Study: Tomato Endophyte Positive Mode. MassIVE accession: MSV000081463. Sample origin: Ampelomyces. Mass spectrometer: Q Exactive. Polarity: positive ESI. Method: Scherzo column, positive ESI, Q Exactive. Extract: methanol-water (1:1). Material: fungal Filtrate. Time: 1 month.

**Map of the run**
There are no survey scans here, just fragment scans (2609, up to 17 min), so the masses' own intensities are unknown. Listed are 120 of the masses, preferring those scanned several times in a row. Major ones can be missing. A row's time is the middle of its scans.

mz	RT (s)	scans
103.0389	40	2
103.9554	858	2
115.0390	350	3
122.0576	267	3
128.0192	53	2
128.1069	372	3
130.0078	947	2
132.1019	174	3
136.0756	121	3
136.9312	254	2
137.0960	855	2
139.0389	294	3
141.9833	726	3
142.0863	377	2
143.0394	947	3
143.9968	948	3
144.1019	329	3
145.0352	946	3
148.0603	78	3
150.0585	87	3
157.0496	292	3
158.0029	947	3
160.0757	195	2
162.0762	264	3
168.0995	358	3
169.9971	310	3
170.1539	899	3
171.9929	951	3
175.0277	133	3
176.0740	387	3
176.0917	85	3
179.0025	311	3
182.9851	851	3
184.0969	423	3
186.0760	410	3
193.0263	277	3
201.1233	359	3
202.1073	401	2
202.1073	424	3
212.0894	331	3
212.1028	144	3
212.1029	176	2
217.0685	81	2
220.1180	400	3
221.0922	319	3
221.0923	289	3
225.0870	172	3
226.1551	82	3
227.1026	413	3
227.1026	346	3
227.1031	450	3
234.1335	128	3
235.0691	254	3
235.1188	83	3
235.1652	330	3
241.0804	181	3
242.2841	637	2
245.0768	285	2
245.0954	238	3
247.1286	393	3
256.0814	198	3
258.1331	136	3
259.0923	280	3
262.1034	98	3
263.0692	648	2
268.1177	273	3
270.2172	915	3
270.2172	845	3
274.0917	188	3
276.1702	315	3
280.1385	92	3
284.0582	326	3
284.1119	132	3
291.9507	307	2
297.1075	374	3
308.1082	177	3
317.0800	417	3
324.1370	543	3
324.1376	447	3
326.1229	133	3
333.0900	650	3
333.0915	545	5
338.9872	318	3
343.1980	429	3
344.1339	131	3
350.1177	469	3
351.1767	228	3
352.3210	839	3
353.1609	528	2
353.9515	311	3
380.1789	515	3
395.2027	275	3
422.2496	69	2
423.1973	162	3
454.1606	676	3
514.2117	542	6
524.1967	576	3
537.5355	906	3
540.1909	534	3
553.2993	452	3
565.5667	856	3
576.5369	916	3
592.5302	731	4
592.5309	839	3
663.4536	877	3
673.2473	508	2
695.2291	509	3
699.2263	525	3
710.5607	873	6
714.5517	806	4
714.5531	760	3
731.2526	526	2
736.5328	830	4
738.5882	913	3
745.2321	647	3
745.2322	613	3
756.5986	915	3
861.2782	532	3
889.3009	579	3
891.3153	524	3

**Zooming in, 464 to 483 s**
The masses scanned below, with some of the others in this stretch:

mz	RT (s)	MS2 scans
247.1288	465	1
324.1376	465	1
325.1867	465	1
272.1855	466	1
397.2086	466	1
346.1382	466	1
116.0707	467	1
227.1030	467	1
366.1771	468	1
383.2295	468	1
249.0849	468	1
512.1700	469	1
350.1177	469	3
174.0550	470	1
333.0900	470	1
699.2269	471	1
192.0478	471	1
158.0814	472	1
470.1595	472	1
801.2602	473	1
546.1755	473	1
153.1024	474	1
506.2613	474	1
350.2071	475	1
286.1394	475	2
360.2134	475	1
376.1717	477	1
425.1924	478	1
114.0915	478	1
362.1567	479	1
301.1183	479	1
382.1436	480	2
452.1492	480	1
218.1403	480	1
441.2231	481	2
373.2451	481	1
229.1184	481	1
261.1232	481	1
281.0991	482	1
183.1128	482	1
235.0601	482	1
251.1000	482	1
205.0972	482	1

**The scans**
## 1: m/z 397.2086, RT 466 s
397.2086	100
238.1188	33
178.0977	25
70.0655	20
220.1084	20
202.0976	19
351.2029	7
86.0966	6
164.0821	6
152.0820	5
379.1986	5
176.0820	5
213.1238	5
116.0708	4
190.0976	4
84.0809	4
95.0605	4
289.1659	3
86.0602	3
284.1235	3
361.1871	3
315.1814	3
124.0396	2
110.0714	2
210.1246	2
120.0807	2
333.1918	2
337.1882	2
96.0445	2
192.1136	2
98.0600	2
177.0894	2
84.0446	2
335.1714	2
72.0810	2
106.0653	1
Tentative composition C18H29N4O6+. Confidence 0.70.
Peak formulas, by exact mass: 397.2086 = precursor; 379.1986 = C18H27N4O5+ (loss of H2O); 361.1871 = C18H25N4O4+ (loss of 2 H2O); 351.2029 = C17H27N4O4+ (loss of CH2O2); 335.1714 = C16H23N4O4+ (loss of C2H6O2); 333.1918 = C17H25N4O3+ (loss of CH2O2 + H2O); 289.1659 = C15H21N4O2+; 284.1235 = C12H18N3O5+; 238.1188 = C11H16N3O3+; 220.1084 = C11H14N3O2+; 213.1238 = C10H17N2O3+; 210.1246 = C10H16N3O2+; 202.0976 = C11H12N3O+; 192.1136 = C10H14N3O+; 190.0976 = C10H12N3O+; 178.0977 = C9H12N3O+; 176.0820 = C9H10N3O+; 164.0821 = C8H10N3O+; 152.0820 = C7H10N3O+; 124.0396 = C6H6NO2+; 120.0807 = C8H10N+; 116.0708 = C5H10NO2+; 110.0714 = C5H8N3+; 106.0653 = C7H8N+; 98.0600 = C5H8NO+; 96.0445 = C5H6NO+; 95.0605 = C5H7N2+; 86.0966 = C5H12N+; 86.0602 = C4H8NO+; 84.0809 = C5H10N+; 84.0446 = C4H6NO+; 72.0810 = C4H10N+; 70.0655 = C4H8N+

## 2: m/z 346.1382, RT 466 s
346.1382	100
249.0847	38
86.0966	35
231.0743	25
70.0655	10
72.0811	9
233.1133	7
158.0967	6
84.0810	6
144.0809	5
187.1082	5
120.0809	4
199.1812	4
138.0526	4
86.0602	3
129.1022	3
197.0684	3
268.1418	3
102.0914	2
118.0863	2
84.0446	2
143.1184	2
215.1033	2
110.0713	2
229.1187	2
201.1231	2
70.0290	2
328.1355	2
By mass alone: 158.0967 C11H12N+, 144.0809 C10H10N+, 143.1184 C7H15N2O+, 129.1022 C6H13N2O+, 120.0809 C8H10N+, 118.0863 C5H12NO2+, 102.0914 C5H12NO+, 86.0966 C5H12N+, 86.0602 C4H8NO+, 84.0810 C5H10N+, 84.0446 C4H6NO+, 72.0811 C4H10N+, 70.0655 C4H8N+. Possible markers: 86.0966 (leucine or isoleucine immonium), 84.0810 (lysine or pipecolate immonium), 70.0655 (proline immonium). No confident formula. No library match.

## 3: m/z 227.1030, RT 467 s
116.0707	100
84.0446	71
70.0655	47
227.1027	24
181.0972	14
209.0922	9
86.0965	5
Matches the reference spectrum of PyroGlu-Pro. Formula C10H14N2O4, ion [M+H]+, structure O=C1CCC(C(=O)N2CCCC2C(=O)O)N1. Belongs to Carboxylic acids and derivatives.
Peak formulas, by exact mass: 227.1027 = precursor; 209.0922 = C10H13N2O3+ (loss of H2O); 181.0972 = C9H13N2O2+ (loss of CH2O2); 116.0707 = C5H10NO2+; 84.0446 = C4H6NO+ from *C1CCC(=O)N1; 70.0655 = C4H8N+ pyrrolinium (proline/pyrrolidine immonium)

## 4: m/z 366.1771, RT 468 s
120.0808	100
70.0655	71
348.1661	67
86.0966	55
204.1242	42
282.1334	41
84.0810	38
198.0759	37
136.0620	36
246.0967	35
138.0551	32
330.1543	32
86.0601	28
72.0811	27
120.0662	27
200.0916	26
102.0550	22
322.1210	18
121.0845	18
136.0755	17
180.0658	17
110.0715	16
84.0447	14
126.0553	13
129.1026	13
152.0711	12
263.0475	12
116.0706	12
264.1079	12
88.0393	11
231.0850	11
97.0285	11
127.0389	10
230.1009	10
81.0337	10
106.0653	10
Tentative composition C16H24N5O5+. Confidence 0.54.
Peak formulas, by exact mass: 348.1661 = C16H22N5O4+ (loss of H2O); 282.1334 = C14H20NO5+ (loss of C2H4N4); 246.0967 = C8H14N4O5+•; 231.0850 = C8H13N3O5+•; 230.1009 = C8H14N4O4+•; 204.1242 = C10H14N5+; 200.0916 = C9H14NO4+; 198.0759 = C9H12NO4+; 180.0658 = C9H10NO3+; 152.0711 = C8H10NO2+; 138.0551 = C7H8NO2+; 136.0755 = C8H10NO+; 136.0620 = C5H6N5+; 129.1026 = C6H13N2O+; 127.0389 = C6H7O3+; 126.0553 = C6H8NO2+; 120.0808 = C8H10N+; 120.0662 = C4H10NO3+; 116.0706 = C5H10NO2+; 110.0715 = C5H8N3+; 106.0653 = C7H8N+; 102.0550 = C4H8NO2+; 97.0285 = C5H5O2+; 88.0393 = C3H6NO2+; 86.0966 = C5H12N+; 86.0601 = C4H8NO+; 84.0810 = C5H10N+; 84.0447 = C4H6NO+; 81.0337 = C5H5O+; 72.0811 = C4H10N+; 70.0655 = C4H8N+

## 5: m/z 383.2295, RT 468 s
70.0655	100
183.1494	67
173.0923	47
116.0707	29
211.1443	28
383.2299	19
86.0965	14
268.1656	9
Ion C18H31N4O5+, likely [M+H]+ of C18H30N4O5; structure open. Confidence 0.97. Class: Polypeptides.
Chance of each structure for C18H30N4O5 [M+H]+: CCC(C)C(NC(=O)C1CCCN1)C(=O)NCC(=O)N1CCCC1C(=O)O (in silico): 0.07; CC(C)CC(NC(=O)C1CCCN1)C(=O)NCC(=O)N1CCCC1C(=O)O (in silico): 0.06; other: 0.87
Peak formulas, by exact mass: 383.2299 = precursor; 268.1656 = C13H22N3O3+; 211.1443 = C11H19N2O2+; 183.1494 = C10H19N2O+; 173.0923 = C7H13N2O3+; 116.0707 = C5H10NO2+; 86.0965 = C5H12N+; 70.0655 = C4H8N+

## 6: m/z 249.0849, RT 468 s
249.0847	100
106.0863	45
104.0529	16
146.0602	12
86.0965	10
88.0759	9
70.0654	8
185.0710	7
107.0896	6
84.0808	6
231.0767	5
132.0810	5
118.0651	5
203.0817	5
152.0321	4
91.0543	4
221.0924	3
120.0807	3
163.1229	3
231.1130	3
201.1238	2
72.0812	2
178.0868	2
Appears at about the same time as scan 3, and the two masses fit one molecule, C10H14N2O4, as [M+H]+ there and [M+Na]+ here. Tentatively PyroGlu-Pro, O=C1CCC(C(=O)N2CCCC2C(=O)O)N1 or a related isomer (C10H14N2O4, [M+Na]+). Confidence 0.54. Class: Carboxylic acids and derivatives. This ion alone may not settle the call.
Peak formulas, by exact mass: 249.0847 = precursor; 178.0868 = C10H12NO2+ (loss of H2NNaO2); 152.0321 = C5H7NNaO3+ (loss of C5H7NO); 146.0602 = C9H8NO+; 132.0810 = C9H10N+; 120.0807 = C8H10N+; 118.0651 = C8H8N+; 106.0863 = C4H12NO2+; 91.0543 = C7H7+; 88.0759 = C4H10NO+; 86.0965 = C5H12N+; 84.0808 = C5H10N+; 72.0812 = C4H10N+; 70.0654 = C4H8N+

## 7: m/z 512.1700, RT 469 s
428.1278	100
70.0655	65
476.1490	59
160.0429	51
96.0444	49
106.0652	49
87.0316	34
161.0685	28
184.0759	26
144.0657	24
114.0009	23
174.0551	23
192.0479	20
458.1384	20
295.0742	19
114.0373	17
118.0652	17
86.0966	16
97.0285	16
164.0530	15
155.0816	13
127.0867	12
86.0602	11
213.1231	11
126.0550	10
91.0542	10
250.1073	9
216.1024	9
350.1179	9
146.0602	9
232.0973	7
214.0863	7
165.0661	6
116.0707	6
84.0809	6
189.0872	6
Ion C22H30N3O9S+, likely [M+H]+ of C22H29N3O9S; structure open. Confidence 0.96. Class: Peptidomimetics.
Chance of each structure for C22H29N3O9S [M+H]+: CC1(C)SC2C(NC(=O)C(NCC(=O)C(O)C(O)C(O)CO)c3ccccc3)C(=O)N2C1C(=O)O (in silico): 0.11; CC1(C)SC2C(NC(=O)C(NC(C=O)C(O)C(O)C(O)CO)c3ccccc3)C(=O)N2C1C(=O)O (in silico): 0.06; other: 0.83
Peak formulas, by exact mass: 476.1490 = C22H26N3O7S+ (loss of 2 H2O); 458.1384 = C22H24N3O6S+ (loss of 3 H2O); 428.1278 = C21H22N3O5S+; 350.1179 = C16H20N3O4S+; 295.0742 = C13H15N2O4S+; 250.1073 = C13H16NO4+; 232.0973 = C13H14NO3+; 216.1024 = C13H14NO2+; 213.1231 = C10H17N2O3+; 192.0479 = C10H10NOS+; 189.0872 = C7H13N2O4+; 174.0551 = C10H8NO2+; 165.0661 = C8H9N2O2+; 164.0530 = C9H10NS+; 160.0429 = C6H10NO2S+; 155.0816 = C7H11N2O2+; 146.0602 = C9H8NO+; 144.0657 = C6H10NO3+; 127.0867 = C6H11N2O+; 126.0550 = C6H8NO2+; 118.0652 = C8H8N+; 116.0707 = C5H10NO2+; 114.0373 = C5H8NS+; 114.0009 = C4H4NOS+; 106.0652 = C7H8N+; 97.0285 = C5H5O2+; 96.0444 = C5H6NO+; 91.0542 = C7H7+; 86.0966 = C5H12N+; 86.0602 = C4H8NO+; 84.0809 = C5H10N+; 70.0655 = C4H8N+

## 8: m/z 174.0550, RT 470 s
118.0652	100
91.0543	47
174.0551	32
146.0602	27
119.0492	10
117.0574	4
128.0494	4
Composition C10H8NO2+; not identified further. May be an in-source fragment. Confidence 1.00.
Peak formulas, by exact mass: 174.0551 = precursor; 146.0602 = C9H8NO+ (loss of CO); 128.0494 = C9H6N+ (loss of CH2O2); 119.0492 = C8H7O+ (loss of C2HNO); 118.0652 = C8H8N+ (loss of C2O2); 91.0543 = C7H7+ (loss of C3HNO2)

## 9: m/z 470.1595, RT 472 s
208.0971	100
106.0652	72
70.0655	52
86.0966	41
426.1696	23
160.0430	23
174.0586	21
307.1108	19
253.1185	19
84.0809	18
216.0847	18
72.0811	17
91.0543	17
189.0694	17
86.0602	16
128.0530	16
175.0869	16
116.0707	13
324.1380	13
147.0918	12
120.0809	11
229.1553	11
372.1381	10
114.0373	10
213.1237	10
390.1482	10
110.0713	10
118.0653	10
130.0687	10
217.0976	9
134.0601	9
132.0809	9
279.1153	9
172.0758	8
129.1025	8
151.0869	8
Tentative composition C20H28N3O8S+. This ion alone may not settle the call. Confidence 0.79.
Peak formulas, by exact mass: 426.1696 = C19H28N3O6S+ (loss of CO2); 390.1482 = C19H24N3O4S+ (loss of CH4O4); 372.1381 = C19H22N3O3S+; 324.1380 = C15H22N3O3S+; 307.1108 = C15H19N2O3S+; 279.1153 = C14H19N2O2S+; 253.1185 = C12H17N2O4+; 229.1553 = C11H21N2O3+; 217.0976 = C12H13N2O2+; 216.0847 = C13H14NS+; 213.1237 = C10H17N2O3+; 208.0971 = C11H14NO3+; 175.0869 = C10H11N2O+; 174.0586 = C7H12NO2S+; 172.0758 = C11H10NO+; 160.0430 = C6H10NO2S+; 151.0869 = C8H11N2O+; 147.0918 = C9H11N2+; 134.0601 = C8H8NO+; 132.0809 = C9H10N+; 130.0687 = C6H12NS+; 129.1025 = C6H13N2O+; 128.0530 = C6H10NS+; 120.0809 = C8H10N+; 118.0653 = C8H8N+; 116.0707 = C5H10NO2+; 114.0373 = C5H8NS+; 110.0713 = C5H8N3+; 106.0652 = C7H8N+; 91.0543 = C7H7+; 86.0966 = C5H12N+; 86.0602 = C4H8NO+; 84.0809 = C5H10N+; 72.0811 = C4H10N+; 70.0655 = C4H8N+

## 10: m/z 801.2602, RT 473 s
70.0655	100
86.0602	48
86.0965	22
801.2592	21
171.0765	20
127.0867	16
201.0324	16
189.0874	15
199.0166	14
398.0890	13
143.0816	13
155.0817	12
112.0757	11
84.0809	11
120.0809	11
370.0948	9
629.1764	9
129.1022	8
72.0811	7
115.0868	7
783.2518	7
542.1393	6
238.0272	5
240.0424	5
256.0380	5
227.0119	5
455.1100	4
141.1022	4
By mass alone: 171.0765 C7H11N2O3+, 155.0817 C7H11N2O2+, 143.0816 C6H11N2O2+, 129.1022 C6H13N2O+, 127.0867 C6H11N2O+, 120.0809 C8H10N+, 115.0868 C5H11N2O+, 112.0757 C6H10NO+, 86.0965 C5H12N+, 86.0602 C4H8NO+, 84.0809 C5H10N+, 72.0811 C4H10N+, 70.0655 C4H8N+. Possible markers: 86.0965 (leucine or isoleucine immonium), 70.0655 (proline immonium). No confident formula. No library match.

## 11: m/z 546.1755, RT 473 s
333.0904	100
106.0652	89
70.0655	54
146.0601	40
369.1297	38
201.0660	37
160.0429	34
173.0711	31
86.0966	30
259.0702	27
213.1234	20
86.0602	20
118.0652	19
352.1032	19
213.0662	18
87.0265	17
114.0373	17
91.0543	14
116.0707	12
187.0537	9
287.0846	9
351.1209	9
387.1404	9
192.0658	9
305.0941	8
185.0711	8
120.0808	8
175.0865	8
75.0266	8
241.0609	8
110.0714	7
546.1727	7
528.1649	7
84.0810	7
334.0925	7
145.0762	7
By mass alone: 145.0762 C9H9N2+, 120.0808 C8H10N+, 118.0652 C8H8N+, 116.0707 C5H10NO2+, 110.0714 C5H8N3+, 106.0652 C7H8N+, 91.0543 C7H7+, 86.0966 C5H12N+, 86.0602 C4H8NO+, 84.0810 C5H10N+, 70.0655 C4H8N+. Possible markers: 86.0966 (leucine or isoleucine immonium), 70.0655 (proline immonium). Ranked ion formulas (unconfirmed): C23H28N7O7S+, score 0.12. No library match.

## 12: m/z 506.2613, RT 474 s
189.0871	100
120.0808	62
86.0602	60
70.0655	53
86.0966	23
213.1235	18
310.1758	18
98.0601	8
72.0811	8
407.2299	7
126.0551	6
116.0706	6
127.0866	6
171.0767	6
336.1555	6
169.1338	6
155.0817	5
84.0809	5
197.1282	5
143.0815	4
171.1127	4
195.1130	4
Tentative composition C24H36N5O7+. Confidence 0.54.
Peak formulas, by exact mass: 407.2299 = C20H31N4O5+ (loss of C4H5NO2); 336.1555 = C16H22N3O5+; 310.1758 = C15H24N3O4+; 213.1235 = C10H17N2O3+; 197.1282 = C10H17N2O2+; 195.1130 = C10H15N2O2+; 189.0871 = C7H13N2O4+; 171.1127 = C8H15N2O2+; 171.0767 = C7H11N2O3+; 169.1338 = C9H17N2O+; 155.0817 = C7H11N2O2+; 143.0815 = C6H11N2O2+; 127.0866 = C6H11N2O+; 126.0551 = C6H8NO2+; 120.0808 = C8H10N+; 116.0706 = C5H10NO2+; 98.0601 = C5H8NO+; 86.0966 = C5H12N+; 86.0602 = C4H8NO+; 84.0809 = C5H10N+; 72.0811 = C4H10N+; 70.0655 = C4H8N+

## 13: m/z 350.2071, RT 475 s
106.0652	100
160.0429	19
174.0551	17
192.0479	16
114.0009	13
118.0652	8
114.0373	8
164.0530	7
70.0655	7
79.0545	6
Ion C18H28N3O4+, likely [M+H]+ of C18H27N3O4; structure open. This scan alone may not settle the call. Confidence 0.83.
Chance of each structure for C18H27N3O4 [M+H]+: Phe-Ile-Ala, CCC(C)C(NC(=O)C(N)Cc1ccccc1)C(=O)NC(C)C(=O)O: 0.05; Leu-Phe-Ala, CC(C)CC(N)C(=O)NC(Cc1ccccc1)C(=O)NC(C)C(=O)O: 0.05; Ile-Phe-Ala, CCC(C)C(N)C(=O)NC(Cc1ccccc1)C(=O)NC(C)C(=O)O: 0.03; other: 0.87
Peak formulas, by exact mass: 174.0551 = C10H8NO2+; 118.0652 = C8H8N+; 106.0652 = C7H8N+; 79.0545 = C6H7+; 70.0655 = C4H8N+

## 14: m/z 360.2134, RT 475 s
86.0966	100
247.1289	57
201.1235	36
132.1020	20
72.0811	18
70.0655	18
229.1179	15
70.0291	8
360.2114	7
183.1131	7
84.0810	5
Ion C16H30N3O6+, likely [M+H]+ of C16H29N3O6; structure open. Confidence 0.97.
Chance of each structure for C16H29N3O6 [M+H]+: Ile-Asp-Ile, CCC(C)C(N)C(=O)NC(CC(=O)O)C(=O)NC(C(=O)O)C(C)CC: 0.11; Leu-Asp-Leu, CC(C)CC(N)C(=O)NC(CC(=O)O)C(=O)NC(CC(C)C)C(=O)O: 0.08; Leu-Asp-Ile, CCC(C)C(NC(=O)C(CC(=O)O)NC(=O)C(N)CC(C)C)C(=O)O: 0.07; Ile-Asp-Leu, CCC(C)C(N)C(=O)NC(CC(=O)O)C(=O)NC(CC(C)C)C(=O)O: 0.06; other: 0.68
Peak formulas, by exact mass: 360.2114 = precursor; 247.1289 = C10H19N2O5+; 229.1179 = C10H17N2O4+; 201.1235 = C9H17N2O3+; 183.1131 = C9H15N2O2+; 132.1020 = C6H14NO2+; 86.0966 = C5H12N+; 84.0810 = C5H10N+; 72.0811 = C4H10N+; 70.0655 = C4H8N+; 70.0291 = C3H4NO+

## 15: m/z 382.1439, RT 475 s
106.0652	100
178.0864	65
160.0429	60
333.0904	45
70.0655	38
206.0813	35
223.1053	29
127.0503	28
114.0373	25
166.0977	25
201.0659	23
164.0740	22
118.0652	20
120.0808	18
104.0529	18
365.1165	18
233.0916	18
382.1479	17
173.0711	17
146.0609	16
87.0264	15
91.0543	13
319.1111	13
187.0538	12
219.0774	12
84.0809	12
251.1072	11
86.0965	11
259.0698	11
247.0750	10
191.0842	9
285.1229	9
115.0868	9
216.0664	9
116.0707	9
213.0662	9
Ion C17H24N3O5S+, likely [M+H]+ of C17H23N3O5S; structure open. Confidence 0.77. Class: Carboxylic acids and derivatives.
Chance of each structure for C17H23N3O5S [M+H]+: COC(=O)C(NC(=O)C(N)c1ccccc1)C1NC(C(=O)O)C(C)(C)S1 (in silico): 0.14; other: 0.86
Peak formulas, by exact mass: 365.1165 = C17H21N2O5S+ (loss of NH3); 333.0904 = C16H17N2O4S+; 319.1111 = C16H19N2O3S+ (loss of CH5NO2); 285.1229 = C16H17N2O3+; 247.0750 = C9H15N2O4S+; 233.0916 = C12H13N2O3+; 219.0774 = C11H11N2O3+; 216.0664 = C12H10NO3+; 213.0662 = C12H9N2O2+; 206.0813 = C11H12NO3+; 201.0659 = C11H9N2O2+; 191.0842 = C7H15N2O2S+; 178.0864 = C10H12NO2+; 173.0711 = C10H9N2O+; 166.0977 = C8H12N3O+; 164.0740 = C6H14NO2S+; 160.0429 = C6H10NO2S+; 146.0609 = C9H8NO+; 127.0503 = C5H7N2O2+; 120.0808 = C8H10N+; 118.0652 = C8H8N+; 116.0707 = C5H10NO2+; 115.0868 = C5H11N2O+; 114.0373 = C5H8NS+; 106.0652 = C7H8N+; 104.0529 = C4H10NS+; 91.0543 = C7H7+; 87.0264 = C4H7S+; 86.0965 = C5H12N+; 84.0809 = C5H10N+; 70.0655 = C4H8N+

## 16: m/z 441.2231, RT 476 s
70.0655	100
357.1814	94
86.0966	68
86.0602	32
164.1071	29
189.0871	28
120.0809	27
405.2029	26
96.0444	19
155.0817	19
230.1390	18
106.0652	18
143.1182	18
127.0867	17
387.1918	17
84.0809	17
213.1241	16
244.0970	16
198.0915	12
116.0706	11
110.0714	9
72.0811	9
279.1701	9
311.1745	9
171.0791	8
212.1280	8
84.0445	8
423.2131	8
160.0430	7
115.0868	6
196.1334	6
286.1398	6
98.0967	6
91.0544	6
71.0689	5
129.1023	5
Ion C21H33N2O8+, likely [M+H]+ of C21H32N2O8; structure open. Confidence 0.89. Class: Carboxylic acids and derivatives.
Peak formulas, by exact mass: 423.2131 = C21H31N2O7+ (loss of H2O); 405.2029 = C21H29N2O6+ (loss of 2 H2O); 387.1918 = C21H27N2O5+ (loss of 3 H2O); 357.1814 = C20H25N2O4+; 311.1745 = C19H23N2O2+; 279.1701 = C15H23N2O3+; 230.1390 = C11H20NO4+; 213.1241 = C10H17N2O3+; 212.1280 = C11H18NO3+; 198.0915 = C13H12NO+; 196.1334 = C11H18NO2+; 189.0871 = C7H13N2O4+; 164.1071 = C10H14NO+; 155.0817 = C7H11N2O2+; 143.1182 = C7H15N2O+; 129.1023 = C6H13N2O+; 127.0867 = C6H11N2O+; 120.0809 = C8H10N+; 116.0706 = C5H10NO2+; 115.0868 = C5H11N2O+; 106.0652 = C7H8N+; 98.0967 = C6H12N+; 96.0444 = C5H6NO+; 91.0544 = C7H7+; 86.0966 = C5H12N+; 86.0602 = C4H8NO+; 84.0809 = C5H10N+; 84.0445 = C4H6NO+; 72.0811 = C4H10N+; 70.0655 = C4H8N+

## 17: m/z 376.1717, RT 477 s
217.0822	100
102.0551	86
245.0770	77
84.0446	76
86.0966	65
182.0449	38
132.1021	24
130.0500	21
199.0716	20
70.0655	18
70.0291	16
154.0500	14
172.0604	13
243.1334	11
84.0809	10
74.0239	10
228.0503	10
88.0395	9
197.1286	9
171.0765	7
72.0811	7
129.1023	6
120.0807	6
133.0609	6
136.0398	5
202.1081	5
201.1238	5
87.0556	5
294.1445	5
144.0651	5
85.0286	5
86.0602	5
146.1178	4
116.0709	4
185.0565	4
Ion C15H26N3O8+, likely [M+H]+ of C15H25N3O8; structure open. Confidence 1.00.
Chance of each structure for C15H25N3O8 [M+H]+: Asp-Glu-Ile, CCC(C)C(NC(=O)C(CCC(=O)O)NC(=O)C(N)CC(=O)O)C(=O)O: 0.09; Asp-Glu-Leu, CC(C)CC(NC(=O)C(CCC(=O)O)NC(=O)C(N)CC(=O)O)C(=O)O: 0.08; other: 0.83
Peak formulas, by exact mass: 294.1445 = C14H20N3O4+; 245.0770 = C9H13N2O6+; 243.1334 = C11H19N2O4+; 228.0503 = C9H10NO6+; 217.0822 = C8H13N2O5+; 202.1081 = C9H16NO4+; 201.1238 = C9H17N2O3+; 199.0716 = C8H11N2O4+; 197.1286 = C10H17N2O2+; 185.0565 = C7H9N2O4+; 182.0449 = C8H8NO4+; 172.0604 = C7H10NO4+; 171.0765 = C7H11N2O3+; 154.0500 = C7H8NO3+; 146.1178 = C7H16NO2+; 144.0651 = C6H10NO3+; 136.0398 = C7H6NO2+; 133.0609 = C4H9N2O3+; 132.1021 = C6H14NO2+; 130.0500 = C5H8NO3+; 129.1023 = C6H13N2O+; 120.0807 = C8H10N+; 116.0709 = C5H10NO2+; 102.0551 = C4H8NO2+; 88.0395 = C3H6NO2+; 87.0556 = C3H7N2O+; 86.0966 = C5H12N+; 86.0602 = C4H8NO+; 85.0286 = C4H5O2+; 84.0809 = C5H10N+; 84.0446 = C4H6NO+; 74.0239 = C2H4NO2+; 72.0811 = C4H10N+; 70.0655 = C4H8N+; 70.0291 = C3H4NO+

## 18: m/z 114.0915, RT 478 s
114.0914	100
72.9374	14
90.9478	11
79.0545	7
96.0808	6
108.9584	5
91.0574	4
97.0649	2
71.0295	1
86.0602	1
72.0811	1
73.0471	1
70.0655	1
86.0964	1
Tentative composition C6H12NO+. May be an in-source fragment.

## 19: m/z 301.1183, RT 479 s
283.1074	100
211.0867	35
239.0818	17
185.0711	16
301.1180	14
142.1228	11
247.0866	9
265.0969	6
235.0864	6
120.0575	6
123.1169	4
Tentatively 3,4,5-trihydroxy-1-(9H-pyrido[3,4-b]indol-1-yl)pentan-1-one, O=C(CC(O)C(O)CO)c1nccc2c1[nH]c1ccccc12 (C16H16N2O4, [M+H]+). Confidence 0.62. Class: Harmala alkaloids.
Chance of each structure for C16H16N2O4 [M+H]+: 3,4,5-trihydroxy-1-(9H-pyrido[3,4-b]indol-1-yl)pentan-1-one, O=C(CC(O)C(O)CO)c1nccc2c1[nH]c1ccccc12: 0.62; 3,4,5-trihydroxy-2-(9H-pyrido[3,4-b]indol-1-yl)pentanal, O=CC(c1nccc2c1[nH]c1ccccc12)C(O)C(O)CO: 0.03; other: 0.35
Peak formulas, by exact mass: 301.1180 = precursor; 283.1074 = C16H15N2O3+ (loss of H2O); 265.0969 = C16H13N2O2+ (loss of 2 H2O); 247.0866 = C16H11N2O+ (loss of 3 H2O); 239.0818 = C14H11N2O2+ (loss of C2H6O2); 235.0864 = C15H11N2O+; 211.0867 = C13H11N2O+ (loss of C3H6O3); 185.0711 = C11H9N2O+

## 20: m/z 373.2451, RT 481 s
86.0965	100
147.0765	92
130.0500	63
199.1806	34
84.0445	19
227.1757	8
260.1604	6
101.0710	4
Ion C17H33N4O5+, likely [M+H]+ of C17H32N4O5; structure open. Confidence 1.00. Class: Polypeptides.
Chance of each structure for C17H32N4O5 [M+H]+: Leu-Leu-Gln, CC(C)CC(N)C(=O)NC(CC(C)C)C(=O)NC(CCC(N)=O)C(=O)O: 0.12; Ile-Ile-Gln, CCC(C)C(N)C(=O)NC(C(=O)NC(CCC(N)=O)C(=O)O)C(C)CC: 0.09; Leu-Ile-Gln, CCC(C)C(NC(=O)C(N)CC(C)C)C(=O)NC(CCC(N)=O)C(=O)O: 0.08; Ile-Leu-Gln, CCC(C)C(N)C(=O)NC(CC(C)C)C(=O)NC(CCC(N)=O)C(=O)O: 0.07; other: 0.64
Peak formulas, by exact mass: 260.1604 = C11H22N3O4+; 227.1757 = C12H23N2O2+; 199.1806 = C11H23N2O+; 147.0765 = C5H11N2O3+; 130.0500 = C5H8NO3+; 101.0710 = C4H9N2O+; 86.0965 = C5H12N+; 84.0445 = C4H6NO+

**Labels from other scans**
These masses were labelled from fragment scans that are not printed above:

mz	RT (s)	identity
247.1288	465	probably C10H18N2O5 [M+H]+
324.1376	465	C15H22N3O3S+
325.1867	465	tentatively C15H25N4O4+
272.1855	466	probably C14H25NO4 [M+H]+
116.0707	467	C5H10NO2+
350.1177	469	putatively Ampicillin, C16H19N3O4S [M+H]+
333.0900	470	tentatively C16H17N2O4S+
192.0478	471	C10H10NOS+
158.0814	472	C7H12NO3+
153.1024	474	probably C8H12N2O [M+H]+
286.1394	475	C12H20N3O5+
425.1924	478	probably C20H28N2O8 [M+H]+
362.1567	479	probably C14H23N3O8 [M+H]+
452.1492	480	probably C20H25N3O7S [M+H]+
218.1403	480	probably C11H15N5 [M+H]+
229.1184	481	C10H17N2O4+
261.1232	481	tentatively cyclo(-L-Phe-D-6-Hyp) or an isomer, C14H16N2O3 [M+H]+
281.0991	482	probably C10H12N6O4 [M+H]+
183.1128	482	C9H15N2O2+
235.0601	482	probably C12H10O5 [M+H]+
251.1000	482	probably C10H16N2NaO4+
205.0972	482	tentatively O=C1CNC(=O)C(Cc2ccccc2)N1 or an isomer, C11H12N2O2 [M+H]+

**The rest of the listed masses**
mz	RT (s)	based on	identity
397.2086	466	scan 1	tentatively C18H29N4O6+
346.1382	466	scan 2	unassigned
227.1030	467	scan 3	putatively PyroGlu-Pro, C10H14N2O4 [M+H]+
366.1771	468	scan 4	tentatively C16H24N5O5+
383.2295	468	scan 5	probably C18H30N4O5 [M+H]+
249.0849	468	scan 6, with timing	probably [M+Na]+ of the molecule that gives 227.1030 (putatively PyroGlu-Pro)
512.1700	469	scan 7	probably C22H29N3O9S [M+H]+
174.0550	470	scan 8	C10H8NO2+
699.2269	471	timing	probably [2M+H]+ of the molecule that gives 350.1177 (putatively Ampicillin)
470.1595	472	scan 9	tentatively C20H28N3O8S+
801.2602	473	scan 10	unassigned
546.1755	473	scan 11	unassigned
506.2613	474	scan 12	tentatively C24H36N5O7+
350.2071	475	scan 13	probably C18H27N3O4 [M+H]+
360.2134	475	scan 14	probably C16H29N3O6 [M+H]+
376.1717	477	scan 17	probably C15H25N3O8 [M+H]+
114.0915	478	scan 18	tentatively C6H12NO+
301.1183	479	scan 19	tentatively 3,4,5-trihydroxy-1-(9H-pyrido[3,4-b]indol-1-yl)pentan-1-one, C16H16N2O4 [M+H]+
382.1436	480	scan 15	probably C17H23N3O5S [M+H]+
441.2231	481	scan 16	probably C21H32N2O8 [M+H]+
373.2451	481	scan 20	probably C17H32N4O5 [M+H]+

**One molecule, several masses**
- At 467 s, 2 masses probably come from one molecule, putatively PyroGlu-Pro (C10H14N2O4): 227.1030 [M+H]+ and 249.0849 [M+Na]+.
- At 469 s, 2 masses probably come from one molecule, putatively Ampicillin (C16H19N3O4S): 350.1177 [M+H]+ and 699.2269 [2M+H]+.